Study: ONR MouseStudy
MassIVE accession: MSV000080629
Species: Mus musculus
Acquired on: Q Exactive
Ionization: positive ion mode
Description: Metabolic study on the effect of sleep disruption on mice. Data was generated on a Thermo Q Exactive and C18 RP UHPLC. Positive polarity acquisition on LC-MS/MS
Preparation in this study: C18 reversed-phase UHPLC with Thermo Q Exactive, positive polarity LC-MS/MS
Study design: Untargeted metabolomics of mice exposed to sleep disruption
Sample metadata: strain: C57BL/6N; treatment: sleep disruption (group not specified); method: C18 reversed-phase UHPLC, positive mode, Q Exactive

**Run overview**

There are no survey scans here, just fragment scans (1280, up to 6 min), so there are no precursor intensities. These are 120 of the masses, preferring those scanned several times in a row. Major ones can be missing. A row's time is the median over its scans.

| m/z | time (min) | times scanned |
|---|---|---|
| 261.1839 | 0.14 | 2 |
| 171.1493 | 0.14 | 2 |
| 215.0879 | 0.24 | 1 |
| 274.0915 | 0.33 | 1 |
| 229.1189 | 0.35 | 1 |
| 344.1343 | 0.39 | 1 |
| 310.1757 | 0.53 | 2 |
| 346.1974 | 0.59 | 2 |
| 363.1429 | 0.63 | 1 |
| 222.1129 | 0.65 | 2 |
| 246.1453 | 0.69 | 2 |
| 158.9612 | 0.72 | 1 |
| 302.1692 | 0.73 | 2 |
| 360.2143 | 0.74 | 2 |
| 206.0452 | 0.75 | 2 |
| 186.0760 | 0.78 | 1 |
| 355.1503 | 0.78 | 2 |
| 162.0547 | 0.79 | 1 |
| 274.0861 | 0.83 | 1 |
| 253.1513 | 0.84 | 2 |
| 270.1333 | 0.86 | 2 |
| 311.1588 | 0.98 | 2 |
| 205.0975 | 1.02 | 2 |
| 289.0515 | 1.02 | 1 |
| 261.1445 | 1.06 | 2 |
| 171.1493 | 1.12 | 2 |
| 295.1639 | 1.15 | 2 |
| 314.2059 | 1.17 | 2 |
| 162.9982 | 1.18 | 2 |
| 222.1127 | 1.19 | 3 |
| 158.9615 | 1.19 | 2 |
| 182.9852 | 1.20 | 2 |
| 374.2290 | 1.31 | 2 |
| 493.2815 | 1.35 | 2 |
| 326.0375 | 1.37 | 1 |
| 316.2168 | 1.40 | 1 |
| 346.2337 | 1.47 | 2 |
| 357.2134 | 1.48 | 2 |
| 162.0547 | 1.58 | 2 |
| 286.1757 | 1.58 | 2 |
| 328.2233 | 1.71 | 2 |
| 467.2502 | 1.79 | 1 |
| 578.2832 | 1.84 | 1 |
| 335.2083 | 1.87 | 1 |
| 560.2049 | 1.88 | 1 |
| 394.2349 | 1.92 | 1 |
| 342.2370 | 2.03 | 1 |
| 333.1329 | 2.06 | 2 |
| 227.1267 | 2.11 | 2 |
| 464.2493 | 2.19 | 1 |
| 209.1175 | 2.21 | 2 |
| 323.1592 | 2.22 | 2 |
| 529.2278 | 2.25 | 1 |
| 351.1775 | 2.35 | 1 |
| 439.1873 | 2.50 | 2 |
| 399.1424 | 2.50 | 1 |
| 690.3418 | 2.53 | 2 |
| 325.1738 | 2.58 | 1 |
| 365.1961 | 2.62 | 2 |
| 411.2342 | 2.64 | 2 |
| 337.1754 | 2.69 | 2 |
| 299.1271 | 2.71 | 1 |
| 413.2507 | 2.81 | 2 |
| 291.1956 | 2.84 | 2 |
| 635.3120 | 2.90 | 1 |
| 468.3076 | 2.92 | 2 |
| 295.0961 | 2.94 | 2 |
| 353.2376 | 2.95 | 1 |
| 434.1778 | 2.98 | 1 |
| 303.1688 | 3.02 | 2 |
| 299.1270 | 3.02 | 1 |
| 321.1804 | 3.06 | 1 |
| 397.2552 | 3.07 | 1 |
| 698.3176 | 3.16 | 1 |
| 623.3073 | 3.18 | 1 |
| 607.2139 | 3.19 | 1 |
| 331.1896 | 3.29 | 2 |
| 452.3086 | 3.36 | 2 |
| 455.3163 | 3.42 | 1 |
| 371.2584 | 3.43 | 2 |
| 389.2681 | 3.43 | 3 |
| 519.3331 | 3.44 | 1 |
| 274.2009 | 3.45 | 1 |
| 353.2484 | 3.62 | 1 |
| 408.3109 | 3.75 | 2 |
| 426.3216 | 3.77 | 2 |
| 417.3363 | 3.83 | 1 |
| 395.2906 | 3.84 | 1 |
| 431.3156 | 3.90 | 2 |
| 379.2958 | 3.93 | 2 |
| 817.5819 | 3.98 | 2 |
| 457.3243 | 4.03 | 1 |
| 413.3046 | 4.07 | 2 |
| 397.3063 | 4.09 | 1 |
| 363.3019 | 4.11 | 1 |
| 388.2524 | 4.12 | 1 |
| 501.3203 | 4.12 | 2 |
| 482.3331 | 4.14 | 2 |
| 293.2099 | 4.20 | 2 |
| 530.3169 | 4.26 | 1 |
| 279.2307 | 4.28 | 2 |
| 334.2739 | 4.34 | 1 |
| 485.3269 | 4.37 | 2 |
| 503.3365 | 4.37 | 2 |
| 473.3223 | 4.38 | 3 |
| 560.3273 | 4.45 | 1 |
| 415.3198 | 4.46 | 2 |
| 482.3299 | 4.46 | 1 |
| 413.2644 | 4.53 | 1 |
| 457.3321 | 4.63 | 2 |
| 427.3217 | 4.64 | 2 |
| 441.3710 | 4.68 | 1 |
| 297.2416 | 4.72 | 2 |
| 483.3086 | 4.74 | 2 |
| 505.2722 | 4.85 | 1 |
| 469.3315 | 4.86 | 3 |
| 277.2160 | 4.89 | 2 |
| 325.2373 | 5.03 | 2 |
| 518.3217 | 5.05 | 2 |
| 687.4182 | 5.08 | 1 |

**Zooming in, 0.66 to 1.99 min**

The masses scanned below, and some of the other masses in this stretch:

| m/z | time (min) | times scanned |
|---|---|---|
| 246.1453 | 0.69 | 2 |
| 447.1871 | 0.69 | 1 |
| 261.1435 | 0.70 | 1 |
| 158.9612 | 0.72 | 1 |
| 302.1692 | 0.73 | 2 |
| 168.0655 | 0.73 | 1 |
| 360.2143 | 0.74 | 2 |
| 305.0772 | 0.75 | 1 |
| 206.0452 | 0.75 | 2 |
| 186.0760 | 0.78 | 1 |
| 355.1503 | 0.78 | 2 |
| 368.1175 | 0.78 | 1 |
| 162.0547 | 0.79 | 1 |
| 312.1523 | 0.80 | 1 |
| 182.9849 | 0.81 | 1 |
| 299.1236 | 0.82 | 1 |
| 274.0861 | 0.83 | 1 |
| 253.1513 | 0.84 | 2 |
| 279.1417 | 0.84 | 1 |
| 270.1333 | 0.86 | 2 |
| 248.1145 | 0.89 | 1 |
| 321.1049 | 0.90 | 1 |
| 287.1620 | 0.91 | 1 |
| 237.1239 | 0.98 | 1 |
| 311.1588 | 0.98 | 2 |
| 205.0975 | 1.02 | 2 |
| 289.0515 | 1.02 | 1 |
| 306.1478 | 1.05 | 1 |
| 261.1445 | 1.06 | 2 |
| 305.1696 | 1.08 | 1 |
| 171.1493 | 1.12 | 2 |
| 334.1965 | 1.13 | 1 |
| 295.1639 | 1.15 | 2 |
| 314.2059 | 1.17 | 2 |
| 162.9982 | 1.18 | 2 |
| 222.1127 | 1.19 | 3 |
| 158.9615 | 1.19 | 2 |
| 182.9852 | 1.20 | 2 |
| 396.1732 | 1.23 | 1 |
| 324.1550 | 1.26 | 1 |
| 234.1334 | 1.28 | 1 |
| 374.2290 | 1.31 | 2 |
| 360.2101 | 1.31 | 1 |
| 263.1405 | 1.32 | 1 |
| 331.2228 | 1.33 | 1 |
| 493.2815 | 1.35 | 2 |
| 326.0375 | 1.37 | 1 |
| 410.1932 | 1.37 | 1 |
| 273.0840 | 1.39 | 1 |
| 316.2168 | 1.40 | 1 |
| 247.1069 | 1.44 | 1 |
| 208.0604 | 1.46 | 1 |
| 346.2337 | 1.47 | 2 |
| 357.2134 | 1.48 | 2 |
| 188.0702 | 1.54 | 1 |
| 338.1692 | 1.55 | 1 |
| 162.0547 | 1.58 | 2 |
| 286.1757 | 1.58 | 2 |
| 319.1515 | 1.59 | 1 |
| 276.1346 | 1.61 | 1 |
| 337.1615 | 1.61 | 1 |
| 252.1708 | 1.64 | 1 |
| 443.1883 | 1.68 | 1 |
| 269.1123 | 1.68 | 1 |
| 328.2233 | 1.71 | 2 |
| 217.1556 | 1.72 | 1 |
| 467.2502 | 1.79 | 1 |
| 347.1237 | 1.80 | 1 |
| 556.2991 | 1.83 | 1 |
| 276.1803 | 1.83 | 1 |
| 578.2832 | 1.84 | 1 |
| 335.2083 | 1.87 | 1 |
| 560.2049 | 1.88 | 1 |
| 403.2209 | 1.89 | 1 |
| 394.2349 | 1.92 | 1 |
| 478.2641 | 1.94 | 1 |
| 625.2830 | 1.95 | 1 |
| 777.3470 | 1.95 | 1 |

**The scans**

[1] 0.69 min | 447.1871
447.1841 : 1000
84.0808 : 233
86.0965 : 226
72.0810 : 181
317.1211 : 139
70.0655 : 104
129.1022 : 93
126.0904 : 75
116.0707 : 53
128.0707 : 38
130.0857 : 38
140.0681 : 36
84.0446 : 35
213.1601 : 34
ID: Small ions: 116.0707 C5H10NO2+, 86.0965 C5H12N+, 84.0808 C5H10N+, 84.0446 C4H6NO+, 72.0810 C4H10N+, 70.0655 C4H8N+. Tentative formulas, best first: C21H27N4O7+ 0.19. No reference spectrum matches.

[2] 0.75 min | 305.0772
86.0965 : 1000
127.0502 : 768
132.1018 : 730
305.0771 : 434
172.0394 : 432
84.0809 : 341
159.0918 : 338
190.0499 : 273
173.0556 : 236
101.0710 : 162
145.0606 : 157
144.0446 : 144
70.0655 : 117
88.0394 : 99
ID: C14H13N2O6+; most likely C14H12N2O6 as [M+H]+. No structure assigned.

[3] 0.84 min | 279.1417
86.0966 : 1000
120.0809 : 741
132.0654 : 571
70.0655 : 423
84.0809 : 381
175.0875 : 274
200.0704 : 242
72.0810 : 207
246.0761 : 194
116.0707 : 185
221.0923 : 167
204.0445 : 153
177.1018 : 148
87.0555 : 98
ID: Small ions: 132.0654 C5H10NO3+, 120.0809 C8H10N+, 116.0707 C5H10NO2+, 87.0555 C3H7N2O+, 86.0966 C5H12N+, 84.0809 C5H10N+, 72.0810 C4H10N+, 70.0655 C4H8N+. No formula scored well. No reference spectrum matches.

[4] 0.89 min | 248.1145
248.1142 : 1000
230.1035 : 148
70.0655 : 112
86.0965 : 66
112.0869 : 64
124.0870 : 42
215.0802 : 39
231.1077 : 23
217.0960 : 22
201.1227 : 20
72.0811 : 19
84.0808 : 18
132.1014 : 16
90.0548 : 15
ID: Level 4: C11H13N5O2 | [M+H]+.
Peak formulas, by exact mass:
  m/z 248.1142 C11H14N5O2+ (precursor)
  m/z 230.1035 C11H12N5O+
  m/z 217.0960 C10H11N5O+•
  m/z 215.0802 C10H9N5O+•
  m/z 124.0870 C6H10N3+
  m/z 112.0869 C5H10N3+
  m/z 90.0548 C3H8NO2+
  m/z 84.0808 C5H10N+
  m/z 72.0811 C4H10N+
  m/z 70.0655 C4H8N+

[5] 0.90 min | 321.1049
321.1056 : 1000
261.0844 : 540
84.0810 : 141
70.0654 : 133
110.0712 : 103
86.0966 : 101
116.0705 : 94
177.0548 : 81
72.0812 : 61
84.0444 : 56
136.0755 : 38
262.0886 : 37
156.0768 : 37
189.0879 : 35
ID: Ion formula probably C13H18N2NaO6+. Another ion of the same compound would help confirm this. Confidence 0.86.
Peak formulas, by exact mass:
  m/z 321.1056 C13H18N2NaO6+ (precursor)
  m/z 261.0844 C11H14N2NaO4+
  m/z 177.0548 C10H9O3+
  m/z 136.0755 C8H10NO+
  m/z 116.0705 C5H10NO2+
  m/z 86.0966 C5H12N+
  m/z 84.0810 C5H10N+
  m/z 84.0444 C4H6NO+
  m/z 72.0812 C4H10N+
  m/z 70.0654 C4H8N+

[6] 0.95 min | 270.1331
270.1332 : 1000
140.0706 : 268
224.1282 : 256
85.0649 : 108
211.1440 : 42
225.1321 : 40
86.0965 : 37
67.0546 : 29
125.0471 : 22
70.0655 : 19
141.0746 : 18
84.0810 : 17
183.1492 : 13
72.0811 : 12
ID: C13H20NO5+; most likely C13H19NO5 as [M+H]+. No structure assigned. Confidence 0.92.
Peak formulas, by exact mass:
  m/z 270.1332 C13H20NO5+ (precursor)
  m/z 224.1282 C12H18NO3+
  m/z 140.0706 C7H10NO2+
  m/z 86.0965 C5H12N+
  m/z 85.0649 C5H9O+
  m/z 84.0810 C5H10N+
  m/z 72.0811 C4H10N+
  m/z 70.0655 C4H8N+
  m/z 67.0546 C5H7+

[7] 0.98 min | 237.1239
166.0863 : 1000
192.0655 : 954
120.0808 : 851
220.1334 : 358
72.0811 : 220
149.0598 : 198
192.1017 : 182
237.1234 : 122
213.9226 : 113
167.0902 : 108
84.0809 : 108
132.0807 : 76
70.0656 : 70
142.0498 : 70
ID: The ion is C12H17N2O3+. Confidence 1.00. Class: Carboxylic acids and derivatives.
Possible structures for C12H16N2O3 [M+H]+ (probability):
  Ala-phe, CC(N)C(=O)NC(Cc1ccccc1)C(=O)O, p=29%
  2-(ethylcarbamoylamino)-3-phenylpropanoic acid, CCNC(=O)NC(Cc1ccccc1)C(=O)O, p=8%
  beta-Ala-Phe, NCCC(=O)NC(Cc1ccccc1)C(=O)O, p=3%
  none of these, p=60%
Peak formulas, by exact mass:
  m/z 237.1234 C12H17N2O3+ (precursor)
  m/z 192.1017 C11H14NO2+
  m/z 192.0655 C10H10NO3+
  m/z 166.0863 C9H12NO2+
  m/z 149.0598 C9H9O2+
  m/z 142.0498 C6H8NO3+
  m/z 132.0807 C9H10N+
  m/z 120.0808 C8H10N+
  m/z 84.0809 C5H10N+
  m/z 72.0811 C4H10N+
  m/z 70.0656 C4H8N+

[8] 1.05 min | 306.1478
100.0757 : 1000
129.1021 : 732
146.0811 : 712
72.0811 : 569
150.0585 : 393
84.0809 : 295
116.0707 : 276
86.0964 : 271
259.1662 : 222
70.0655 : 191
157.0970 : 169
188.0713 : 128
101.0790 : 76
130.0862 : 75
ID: C12H24N3O4S+; most likely C12H23N3O4S as [M+H]+. No structure assigned. Confidence 0.89. Class: Carboxylic acids and derivatives. A better scan would help confirm this.
Peak formulas, by exact mass:
  m/z 259.1662 C12H23N2O4+
  m/z 157.0970 C7H13N2O2+
  m/z 150.0585 C5H12NO2S+
  m/z 146.0811 C6H12NO3+
  m/z 130.0862 C6H12NO2+
  m/z 129.1021 C6H13N2O+
  m/z 116.0707 C5H10NO2+
  m/z 100.0757 C5H10NO+
  m/z 86.0964 C5H12N+
  m/z 84.0809 C5H10N+
  m/z 72.0811 C4H10N+
  m/z 70.0655 C4H8N+

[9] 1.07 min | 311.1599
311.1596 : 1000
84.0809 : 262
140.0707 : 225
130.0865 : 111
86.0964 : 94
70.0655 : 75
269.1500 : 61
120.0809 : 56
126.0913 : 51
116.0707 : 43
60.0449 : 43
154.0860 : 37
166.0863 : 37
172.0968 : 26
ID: C15H23N2O5+; most likely C15H22N2O5 as [M+H]+. No structure assigned. Confidence 0.94. Class: Carboxylic acids and derivatives.
Possible structures for C15H22N2O5 [M+H]+ (probability):
  COc1cn(CCCCC(NC(C)=O)C(=O)O)c(C)cc1=O (in silico), p=7%
  CCc1c(O)c(=O)ccn1CCCCC(NC(C)=O)C(=O)O (in silico), p=3%
  none of these, p=90%
Peak formulas, by exact mass:
  m/z 311.1596 C15H23N2O5+ (precursor)
  m/z 269.1500 C13H21N2O4+
  m/z 172.0968 C8H14NO3+
  m/z 166.0863 C9H12NO2+
  m/z 154.0860 C8H12NO2+
  m/z 140.0707 C7H10NO2+
  m/z 130.0865 C6H12NO2+
  m/z 126.0913 C7H12NO+
  m/z 120.0809 C8H10N+
  m/z 116.0707 C5H10NO2+
  m/z 86.0964 C5H12N+
  m/z 84.0809 C5H10N+
  m/z 70.0655 C4H8N+
  m/z 60.0449 C2H6NO+

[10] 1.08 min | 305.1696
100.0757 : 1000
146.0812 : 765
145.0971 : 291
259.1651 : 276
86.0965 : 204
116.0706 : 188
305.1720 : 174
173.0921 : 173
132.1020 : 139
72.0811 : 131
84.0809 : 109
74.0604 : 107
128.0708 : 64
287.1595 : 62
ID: C13H25N2O6+; most likely C13H24N2O6 as [M+H]+. No structure assigned. Confidence 0.97.
Possible structures for C13H24N2O6 [M+H]+ (probability):
  CCC(C)C(NC(=O)C(NC(C)C(=O)O)C(C)O)C(=O)O (in silico), p=5%
  CCC(C)C(NC(=O)C(C)NC(C(=O)O)C(C)O)C(=O)O (in silico), p=5%
  none of these, p=90%
Peak formulas, by exact mass:
  m/z 305.1720 C13H25N2O6+ (precursor)
  m/z 287.1595 C13H23N2O5+
  m/z 259.1651 C12H23N2O4+
  m/z 173.0921 C7H13N2O3+
  m/z 146.0812 C6H12NO3+
  m/z 145.0971 C6H13N2O2+
  m/z 132.1020 C6H14NO2+
  m/z 128.0708 C6H10NO2+
  m/z 116.0706 C5H10NO2+
  m/z 100.0757 C5H10NO+
  m/z 86.0965 C5H12N+
  m/z 84.0809 C5H10N+
  m/z 74.0604 C3H8NO+
  m/z 72.0811 C4H10N+

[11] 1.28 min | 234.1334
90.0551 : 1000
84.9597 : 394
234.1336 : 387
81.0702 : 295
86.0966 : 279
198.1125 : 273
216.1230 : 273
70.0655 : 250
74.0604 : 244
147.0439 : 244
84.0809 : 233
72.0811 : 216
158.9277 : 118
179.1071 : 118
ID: C10H20NO5+; most likely C10H19NO5 as [M+H]+. No structure assigned. Confidence 0.96.
Possible structures for C10H19NO5 [M+H]+ (probability):
  CC(O)C(C)(C)C(O)C(=O)NCCC(=O)O, p=45%
  none of these, p=55%
Peak formulas, by exact mass:
  m/z 234.1336 C10H20NO5+ (precursor)
  m/z 216.1230 C10H18NO4+
  m/z 198.1125 C10H16NO3+
  m/z 90.0551 C3H8NO2+
  m/z 86.0966 C5H12N+
  m/z 84.0809 C5H10N+
  m/z 81.0702 C6H9+
  m/z 74.0604 C3H8NO+
  m/z 72.0811 C4H10N+
  m/z 70.0655 C4H8N+

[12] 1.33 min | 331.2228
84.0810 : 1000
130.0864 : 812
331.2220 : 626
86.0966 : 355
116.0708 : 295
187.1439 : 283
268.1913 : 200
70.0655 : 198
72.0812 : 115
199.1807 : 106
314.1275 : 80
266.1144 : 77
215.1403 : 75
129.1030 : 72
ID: C16H31N2O5+; most likely C16H30N2O5 as [M+H]+. No structure assigned. Confidence 0.92. Class: Carboxylic acids and derivatives.
Possible structures for C16H30N2O5 [M+H]+ (probability):
  NC(CCCCNC(=O)CCCCCCCCC(=O)O)C(=O)O (in silico), p=12%
  NCCCCC(NC(=O)CCCCCCCCC(=O)O)C(=O)O (in silico), p=7%
  none of these, p=81%
Peak formulas, by exact mass:
  m/z 331.2220 C16H31N2O5+ (precursor)
  m/z 268.1913 C15H26NO3+
  m/z 215.1403 C10H19N2O3+
  m/z 199.1807 C11H23N2O+
  m/z 187.1439 C9H19N2O2+
  m/z 130.0864 C6H12NO2+
  m/z 129.1030 C6H13N2O+
  m/z 116.0708 C5H10NO2+
  m/z 86.0966 C5H12N+
  m/z 84.0810 C5H10N+
  m/z 72.0812 C4H10N+
  m/z 70.0655 C4H8N+

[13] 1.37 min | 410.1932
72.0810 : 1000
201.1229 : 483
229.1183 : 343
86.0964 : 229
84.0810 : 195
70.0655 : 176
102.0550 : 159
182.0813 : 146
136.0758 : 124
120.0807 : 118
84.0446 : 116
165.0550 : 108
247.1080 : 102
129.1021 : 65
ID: C19H28N3O7+; most likely C19H27N3O7 as [M+H]+. No structure assigned. Confidence 0.97.
Possible structures for C19H27N3O7 [M+H]+ (probability):
  Val-Glu-Tyr, CC(C)C(N)C(=O)NC(CCC(=O)O)C(=O)NC(Cc1ccc(O)cc1)C(=O)O, p=48%
  Glu-Val-Tyr, CC(C)C(NC(=O)C(N)CCC(=O)O)C(=O)NC(Cc1ccc(O)cc1)C(=O)O, p=8%
  none of these, p=44%
Peak formulas, by exact mass:
  m/z 247.1080 C13H15N2O3+
  m/z 229.1183 C10H17N2O4+
  m/z 201.1229 C9H17N2O3+
  m/z 182.0813 C9H12NO3+
  m/z 165.0550 C9H9O3+
  m/z 136.0758 C8H10NO+
  m/z 129.1021 C6H13N2O+
  m/z 120.0807 C8H10N+
  m/z 102.0550 C4H8NO2+
  m/z 86.0964 C5H12N+
  m/z 84.0810 C5H10N+
  m/z 84.0446 C4H6NO+
  m/z 72.0810 C4H10N+
  m/z 70.0655 C4H8N+

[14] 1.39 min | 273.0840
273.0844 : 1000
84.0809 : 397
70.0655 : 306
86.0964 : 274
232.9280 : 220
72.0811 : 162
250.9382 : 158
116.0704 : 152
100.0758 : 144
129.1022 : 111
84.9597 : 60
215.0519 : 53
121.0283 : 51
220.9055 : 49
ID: The ion is C12H14N2NaO4+. Another ion of the same compound would help confirm this. Confidence 0.93.
Peak formulas, by exact mass:
  m/z 273.0844 C12H14N2NaO4+ (precursor)
  m/z 121.0283 C7H5O2+
  m/z 116.0704 C5H10NO2+
  m/z 100.0758 C5H10NO+
  m/z 84.0809 C5H10N+
  m/z 72.0811 C4H10N+
  m/z 70.0655 C4H8N+

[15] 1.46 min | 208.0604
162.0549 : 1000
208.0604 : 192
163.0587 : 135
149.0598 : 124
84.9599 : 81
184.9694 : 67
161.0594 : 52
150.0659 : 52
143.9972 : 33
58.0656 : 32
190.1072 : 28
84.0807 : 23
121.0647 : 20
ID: C10H10NO4+; most likely C10H9NO4 as [M+H]+. No structure assigned. Confidence 0.89.
Peak formulas, by exact mass:
  m/z 208.0604 C10H10NO4+ (precursor)
  m/z 162.0549 C9H8NO2+
  m/z 149.0598 C9H9O2+

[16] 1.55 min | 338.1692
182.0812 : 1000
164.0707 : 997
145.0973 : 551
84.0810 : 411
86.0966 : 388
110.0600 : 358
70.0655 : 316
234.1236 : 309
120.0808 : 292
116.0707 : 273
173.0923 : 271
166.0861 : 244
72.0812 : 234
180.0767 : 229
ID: C16H24N3O5+; most likely C16H23N3O5 as [M+H]+. No structure assigned. Confidence 0.90.
Peak formulas, by exact mass:
  m/z 234.1236 C12H16N3O2+
  m/z 182.0812 C9H12NO3+
  m/z 180.0767 C8H10N3O2+
  m/z 173.0923 C7H13N2O3+
  m/z 166.0861 C9H12NO2+
  m/z 164.0707 C9H10NO2+
  m/z 145.0973 C6H13N2O2+
  m/z 120.0808 C8H10N+
  m/z 116.0707 C5H10NO2+
  m/z 110.0600 C6H8NO+
  m/z 86.0966 C5H12N+
  m/z 84.0810 C5H10N+
  m/z 72.0812 C4H10N+
  m/z 70.0655 C4H8N+

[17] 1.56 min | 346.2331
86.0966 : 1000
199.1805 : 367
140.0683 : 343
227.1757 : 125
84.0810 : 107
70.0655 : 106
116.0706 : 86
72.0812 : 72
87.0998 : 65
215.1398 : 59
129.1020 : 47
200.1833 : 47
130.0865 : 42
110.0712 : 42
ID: C16H32N3O5+; most likely C16H31N3O5 as [M+H]+. No structure assigned. Confidence 0.99. Class: Polypeptides.
Peak formulas, by exact mass:
  m/z 227.1757 C12H23N2O2+
  m/z 215.1398 C10H19N2O3+
  m/z 199.1805 C11H23N2O+
  m/z 130.0865 C6H12NO2+
  m/z 129.1020 C6H13N2O+
  m/z 116.0706 C5H10NO2+
  m/z 110.0712 C5H8N3+
  m/z 86.0966 C5H12N+
  m/z 84.0810 C5H10N+
  m/z 72.0812 C4H10N+
  m/z 70.0655 C4H8N+

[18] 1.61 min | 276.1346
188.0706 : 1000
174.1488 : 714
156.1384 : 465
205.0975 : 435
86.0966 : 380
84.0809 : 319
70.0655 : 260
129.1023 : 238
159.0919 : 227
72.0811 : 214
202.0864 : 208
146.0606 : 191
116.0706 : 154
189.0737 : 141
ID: C14H18N3O3+; most likely C14H17N3O3 as [M+H]+. No structure assigned. Confidence 0.98. Class: Carboxylic acids and derivatives.
Possible structures for C14H17N3O3 [M+H]+ (probability):
  Alanyl-tryptophan, CC(N)C(=O)NC(Cc1c[nH]c2ccccc12)C(=O)O, p=44%
  CNCC(=O)NC(Cc1c[nH]c2ccccc12)C(=O)O, p=3%
  2-(3-aminopropanoylamino)-3-(1H-indol-3-yl)propanoic acid, NCCC(=O)NC(Cc1c[nH]c2ccccc12)C(=O)O (in silico), p=3%
  none of these, p=50%
Peak formulas, by exact mass:
  m/z 205.0975 C11H13N2O2+
  m/z 202.0864 C12H12NO2+
  m/z 188.0706 C11H10NO2+
  m/z 159.0919 C10H11N2+
  m/z 146.0606 C9H8NO+
  m/z 129.1023 C6H13N2O+
  m/z 116.0706 C5H10NO2+
  m/z 86.0966 C5H12N+
  m/z 84.0809 C5H10N+
  m/z 72.0811 C4H10N+
  m/z 70.0655 C4H8N+

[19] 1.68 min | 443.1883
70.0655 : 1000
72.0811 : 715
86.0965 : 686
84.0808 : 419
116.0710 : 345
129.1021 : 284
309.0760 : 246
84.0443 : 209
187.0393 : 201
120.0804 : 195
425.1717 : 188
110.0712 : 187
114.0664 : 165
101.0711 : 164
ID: Small ions: 120.0804 C8H10N+, 116.0710 C5H10NO2+, 101.0711 C4H9N2O+, 86.0965 C5H12N+, 84.0808 C5H10N+, 84.0443 C4H6NO+, 72.0811 C4H10N+, 70.0655 C4H8N+. No formula scored well. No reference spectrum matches.

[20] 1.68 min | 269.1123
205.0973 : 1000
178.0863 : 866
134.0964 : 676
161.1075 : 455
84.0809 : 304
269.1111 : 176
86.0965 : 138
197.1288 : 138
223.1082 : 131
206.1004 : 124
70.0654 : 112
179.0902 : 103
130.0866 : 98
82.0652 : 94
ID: C12H17N2O5+; most likely C12H16N2O5 as [M+H]+. No structure assigned. Confidence 0.97. Class: Carboxylic acids and derivatives.
Possible structures for C12H16N2O5 [M+H]+ (probability):
  NC(CCCCn1c(C=O)ccc1C(=O)O)C(=O)O (in silico), p=18%
  none of these, p=82%
Peak formulas, by exact mass:
  m/z 269.1111 C12H17N2O5+ (precursor)
  m/z 223.1082 C11H15N2O3+
  m/z 205.0973 C11H13N2O2+
  m/z 197.1288 C10H17N2O2+
  m/z 178.0863 C10H12NO2+
  m/z 161.1075 C10H13N2+
  m/z 134.0964 C9H12N+
  m/z 130.0866 C6H12NO2+
  m/z 86.0965 C5H12N+
  m/z 84.0809 C5H10N+
  m/z 82.0652 C5H8N+
  m/z 70.0654 C4H8N+

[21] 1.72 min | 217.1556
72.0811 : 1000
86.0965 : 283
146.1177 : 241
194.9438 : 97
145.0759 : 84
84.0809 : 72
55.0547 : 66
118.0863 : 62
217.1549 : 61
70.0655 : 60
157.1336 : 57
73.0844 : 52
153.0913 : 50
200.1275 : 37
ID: C10H21N2O3+; most likely C10H20N2O3 as [M+H]+. No structure assigned. Confidence 0.97. Class: Carboxylic acids and derivatives.
Possible structures for C10H20N2O3 [M+H]+ (probability):
  Valylvaline, CC(C)C(N)C(=O)NC(C(=O)O)C(C)C, p=17%
  none of these, p=83%
Peak formulas, by exact mass:
  m/z 217.1549 C10H21N2O3+ (precursor)
  m/z 157.1336 C8H17N2O+
  m/z 153.0913 C9H13O2+
  m/z 146.1177 C7H16NO2+
  m/z 118.0863 C5H12NO2+
  m/z 86.0965 C5H12N+
  m/z 84.0809 C5H10N+
  m/z 72.0811 C4H10N+
  m/z 70.0655 C4H8N+
  m/z 55.0547 C4H7+

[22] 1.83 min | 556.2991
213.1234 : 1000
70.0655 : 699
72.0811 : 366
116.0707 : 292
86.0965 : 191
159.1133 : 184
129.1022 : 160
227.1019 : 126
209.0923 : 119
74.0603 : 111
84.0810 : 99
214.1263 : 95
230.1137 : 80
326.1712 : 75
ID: C25H42N5O9+; most likely C25H41N5O9 as [M+H]+. No structure assigned. Confidence 0.96. Class: Polypeptides.
Possible structures for C25H41N5O9 [M+H]+ (probability):
  CC(=O)NC(C(=O)NC(C(=O)NC(C(=O)N1CCCC1C(=O)N1CCCC1C(=O)O)C(C)C)C(C)O)C(C)O (in silico), p=20%
  none of these, p=80%
Peak formulas, by exact mass:
  m/z 326.1712 C15H24N3O5+
  m/z 230.1137 C9H16N3O4+
  m/z 227.1019 C10H15N2O4+
  m/z 213.1234 C10H17N2O3+
  m/z 209.0923 C10H13N2O3+
  m/z 159.1133 C7H15N2O2+
  m/z 129.1022 C6H13N2O+
  m/z 116.0707 C5H10NO2+
  m/z 86.0965 C5H12N+
  m/z 84.0810 C5H10N+
  m/z 74.0603 C3H8NO+
  m/z 72.0811 C4H10N+
  m/z 70.0655 C4H8N+

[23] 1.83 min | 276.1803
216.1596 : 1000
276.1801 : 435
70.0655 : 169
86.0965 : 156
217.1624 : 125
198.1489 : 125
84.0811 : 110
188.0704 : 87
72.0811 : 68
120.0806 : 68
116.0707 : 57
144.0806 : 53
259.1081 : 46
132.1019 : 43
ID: C13H26NO5+; most likely C13H25NO5 as [M+H]+. No structure assigned. Confidence 0.85.
Peak formulas, by exact mass:
  m/z 276.1801 C13H26NO5+ (precursor)
  m/z 216.1596 C11H22NO3+
  m/z 198.1489 C11H20NO2+
  m/z 144.0806 C10H10N+
  m/z 132.1019 C6H14NO2+
  m/z 120.0806 C8H10N+
  m/z 116.0707 C5H10NO2+
  m/z 86.0965 C5H12N+
  m/z 84.0811 C5H10N+
  m/z 72.0811 C4H10N+
  m/z 70.0655 C4H8N+

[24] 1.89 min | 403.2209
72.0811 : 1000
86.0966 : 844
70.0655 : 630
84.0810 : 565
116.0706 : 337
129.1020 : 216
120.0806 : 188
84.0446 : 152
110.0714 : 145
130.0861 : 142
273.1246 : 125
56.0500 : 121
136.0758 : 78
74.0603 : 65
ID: C17H31N4O7+; most likely C17H30N4O7 as [M+H]+. No structure assigned. A better scan would help confirm this. Confidence 0.85.
Peak formulas, by exact mass:
  m/z 273.1246 C15H17N2O3+
  m/z 136.0758 C8H10NO+
  m/z 130.0861 C6H12NO2+
  m/z 129.1020 C6H13N2O+
  m/z 120.0806 C8H10N+
  m/z 116.0706 C5H10NO2+
  m/z 110.0714 C5H8N3+
  m/z 86.0966 C5H12N+
  m/z 84.0810 C5H10N+
  m/z 84.0446 C4H6NO+
  m/z 74.0603 C3H8NO+
  m/z 72.0811 C4H10N+
  m/z 70.0655 C4H8N+
  m/z 56.0500 C3H6N+

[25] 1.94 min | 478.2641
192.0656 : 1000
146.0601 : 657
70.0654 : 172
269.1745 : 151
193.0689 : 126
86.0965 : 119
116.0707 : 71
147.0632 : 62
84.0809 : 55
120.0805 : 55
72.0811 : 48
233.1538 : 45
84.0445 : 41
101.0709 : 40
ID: Small ions: 120.0805 C8H10N+, 116.0707 C5H10NO2+, 86.0965 C5H12N+, 84.0809 C5H10N+, 70.0654 C4H8N+. No formula scored well. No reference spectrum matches.

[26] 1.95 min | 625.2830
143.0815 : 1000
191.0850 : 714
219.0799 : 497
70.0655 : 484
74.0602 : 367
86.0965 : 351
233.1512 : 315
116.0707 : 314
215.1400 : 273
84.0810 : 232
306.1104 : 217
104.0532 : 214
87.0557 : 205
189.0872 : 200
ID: Small ions: 143.0815 C6H11N2O2+, 116.0707 C5H10NO2+, 87.0557 C3H7N2O+, 86.0965 C5H12N+, 84.0810 C5H10N+, 74.0602 C3H8NO+, 70.0655 C4H8N+. No formula scored well. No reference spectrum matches.

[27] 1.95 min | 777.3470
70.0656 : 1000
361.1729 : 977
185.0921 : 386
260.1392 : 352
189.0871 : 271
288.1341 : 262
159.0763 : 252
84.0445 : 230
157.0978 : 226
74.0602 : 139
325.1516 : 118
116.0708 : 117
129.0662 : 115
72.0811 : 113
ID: Small ions: 159.0763 C6H11N2O3+, 116.0708 C5H10NO2+, 84.0445 C4H6NO+, 74.0602 C3H8NO+, 72.0811 C4H10N+, 70.0656 C4H8N+. No formula scored well. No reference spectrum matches.

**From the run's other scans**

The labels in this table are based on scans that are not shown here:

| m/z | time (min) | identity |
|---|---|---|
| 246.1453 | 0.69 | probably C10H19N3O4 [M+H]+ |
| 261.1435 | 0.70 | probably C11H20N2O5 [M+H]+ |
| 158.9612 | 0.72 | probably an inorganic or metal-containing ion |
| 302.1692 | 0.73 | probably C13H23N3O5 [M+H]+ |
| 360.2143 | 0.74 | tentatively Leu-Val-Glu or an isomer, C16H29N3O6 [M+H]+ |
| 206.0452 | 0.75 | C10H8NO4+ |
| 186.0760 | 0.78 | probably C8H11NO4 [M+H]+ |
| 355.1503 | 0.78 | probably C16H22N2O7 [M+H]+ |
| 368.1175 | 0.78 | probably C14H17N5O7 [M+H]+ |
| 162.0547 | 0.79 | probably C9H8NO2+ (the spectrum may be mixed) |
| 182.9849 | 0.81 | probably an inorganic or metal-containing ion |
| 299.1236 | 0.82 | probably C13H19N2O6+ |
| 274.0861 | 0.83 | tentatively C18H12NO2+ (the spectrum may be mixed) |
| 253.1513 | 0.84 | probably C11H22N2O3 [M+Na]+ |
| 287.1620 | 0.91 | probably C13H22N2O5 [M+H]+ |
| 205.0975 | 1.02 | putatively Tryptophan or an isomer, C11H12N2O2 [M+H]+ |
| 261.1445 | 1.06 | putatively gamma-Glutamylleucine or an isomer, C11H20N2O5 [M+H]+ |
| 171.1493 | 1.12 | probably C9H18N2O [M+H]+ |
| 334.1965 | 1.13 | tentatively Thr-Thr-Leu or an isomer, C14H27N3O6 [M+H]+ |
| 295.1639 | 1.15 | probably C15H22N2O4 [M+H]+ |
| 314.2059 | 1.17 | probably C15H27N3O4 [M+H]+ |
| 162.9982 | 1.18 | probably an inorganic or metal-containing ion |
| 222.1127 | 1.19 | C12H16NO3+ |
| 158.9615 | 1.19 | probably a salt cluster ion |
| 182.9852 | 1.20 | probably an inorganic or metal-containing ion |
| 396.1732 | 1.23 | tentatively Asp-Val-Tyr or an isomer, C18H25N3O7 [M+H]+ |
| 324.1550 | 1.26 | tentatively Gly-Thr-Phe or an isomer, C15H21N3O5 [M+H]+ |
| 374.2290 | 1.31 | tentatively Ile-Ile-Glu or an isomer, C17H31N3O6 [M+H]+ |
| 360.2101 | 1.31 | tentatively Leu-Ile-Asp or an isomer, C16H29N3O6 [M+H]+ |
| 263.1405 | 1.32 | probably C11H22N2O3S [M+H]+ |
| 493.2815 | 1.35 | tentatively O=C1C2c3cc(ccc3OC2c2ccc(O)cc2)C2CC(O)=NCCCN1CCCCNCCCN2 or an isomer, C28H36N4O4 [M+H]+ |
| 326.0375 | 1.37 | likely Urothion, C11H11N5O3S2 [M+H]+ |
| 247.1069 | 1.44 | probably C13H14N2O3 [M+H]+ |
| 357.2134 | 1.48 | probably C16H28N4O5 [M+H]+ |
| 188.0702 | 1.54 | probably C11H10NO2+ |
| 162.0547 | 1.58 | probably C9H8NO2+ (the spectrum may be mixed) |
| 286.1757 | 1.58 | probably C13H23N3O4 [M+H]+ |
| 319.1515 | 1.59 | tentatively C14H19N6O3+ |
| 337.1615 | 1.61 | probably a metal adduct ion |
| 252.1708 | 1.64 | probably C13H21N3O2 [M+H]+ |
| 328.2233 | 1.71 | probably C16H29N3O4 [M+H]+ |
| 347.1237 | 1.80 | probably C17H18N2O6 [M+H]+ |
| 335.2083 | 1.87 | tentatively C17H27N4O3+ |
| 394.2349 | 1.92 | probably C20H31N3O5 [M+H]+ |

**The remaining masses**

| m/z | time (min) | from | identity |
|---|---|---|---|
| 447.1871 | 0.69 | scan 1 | not assigned |
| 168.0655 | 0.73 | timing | probably [M+H-H2O]+ of the molecule that gives 186.0760 (C8H11NO4) |
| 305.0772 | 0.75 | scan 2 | probably C14H12N2O6 [M+H]+ |
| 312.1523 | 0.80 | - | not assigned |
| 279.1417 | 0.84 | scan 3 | not assigned |
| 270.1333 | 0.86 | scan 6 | probably C13H19NO5 [M+H]+ |
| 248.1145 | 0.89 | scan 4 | probably C11H13N5O2 [M+H]+ |
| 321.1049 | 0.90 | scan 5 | tentatively C13H18N2NaO6+ |
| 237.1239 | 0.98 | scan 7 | C12H17N2O3+ |
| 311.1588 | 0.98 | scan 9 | probably C15H22N2O5 [M+H]+ |
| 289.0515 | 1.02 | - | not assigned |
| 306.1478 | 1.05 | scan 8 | probably C12H23N3O4S [M+H]+ |
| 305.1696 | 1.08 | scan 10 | probably C13H24N2O6 [M+H]+ |
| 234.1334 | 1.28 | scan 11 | probably C10H19NO5 [M+H]+ |
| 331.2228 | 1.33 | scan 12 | probably C16H30N2O5 [M+H]+ |
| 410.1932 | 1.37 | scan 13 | probably C19H27N3O7 [M+H]+ |
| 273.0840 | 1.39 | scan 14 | probably C12H14N2NaO4+ |
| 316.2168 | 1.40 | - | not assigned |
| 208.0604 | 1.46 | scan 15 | probably C10H9NO4 [M+H]+ |
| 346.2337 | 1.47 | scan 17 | probably C16H31N3O5 [M+H]+ |
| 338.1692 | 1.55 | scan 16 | probably C16H23N3O5 [M+H]+ |
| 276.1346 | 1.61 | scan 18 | probably C14H17N3O3 [M+H]+ |
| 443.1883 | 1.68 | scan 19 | not assigned |
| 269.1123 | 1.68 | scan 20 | probably C12H16N2O5 [M+H]+ |
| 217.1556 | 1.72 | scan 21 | probably C10H20N2O3 [M+H]+ |
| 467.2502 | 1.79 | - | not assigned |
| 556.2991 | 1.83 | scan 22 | probably C25H41N5O9 [M+H]+ |
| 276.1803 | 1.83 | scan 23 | probably C13H25NO5 [M+H]+ |
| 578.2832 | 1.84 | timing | probably [M+Na]+ of the molecule that gives 556.2991 (C25H41N5O9) |
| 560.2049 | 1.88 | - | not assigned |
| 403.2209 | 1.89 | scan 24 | probably C17H30N4O7 [M+H]+ |
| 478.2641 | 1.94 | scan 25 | not assigned |
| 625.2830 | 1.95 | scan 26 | not assigned |
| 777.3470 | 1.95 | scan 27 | not assigned |

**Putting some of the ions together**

- At 0.78 min, 2 masses probably come from one molecule, C8H11NO4: 186.0760 [M+H]+ and 168.0655 [M+H-H2O]+.
- At 1.83 min, 2 masses probably come from one molecule, C25H41N5O9: 556.2991 [M+H]+ and 578.2832 [M+Na]+.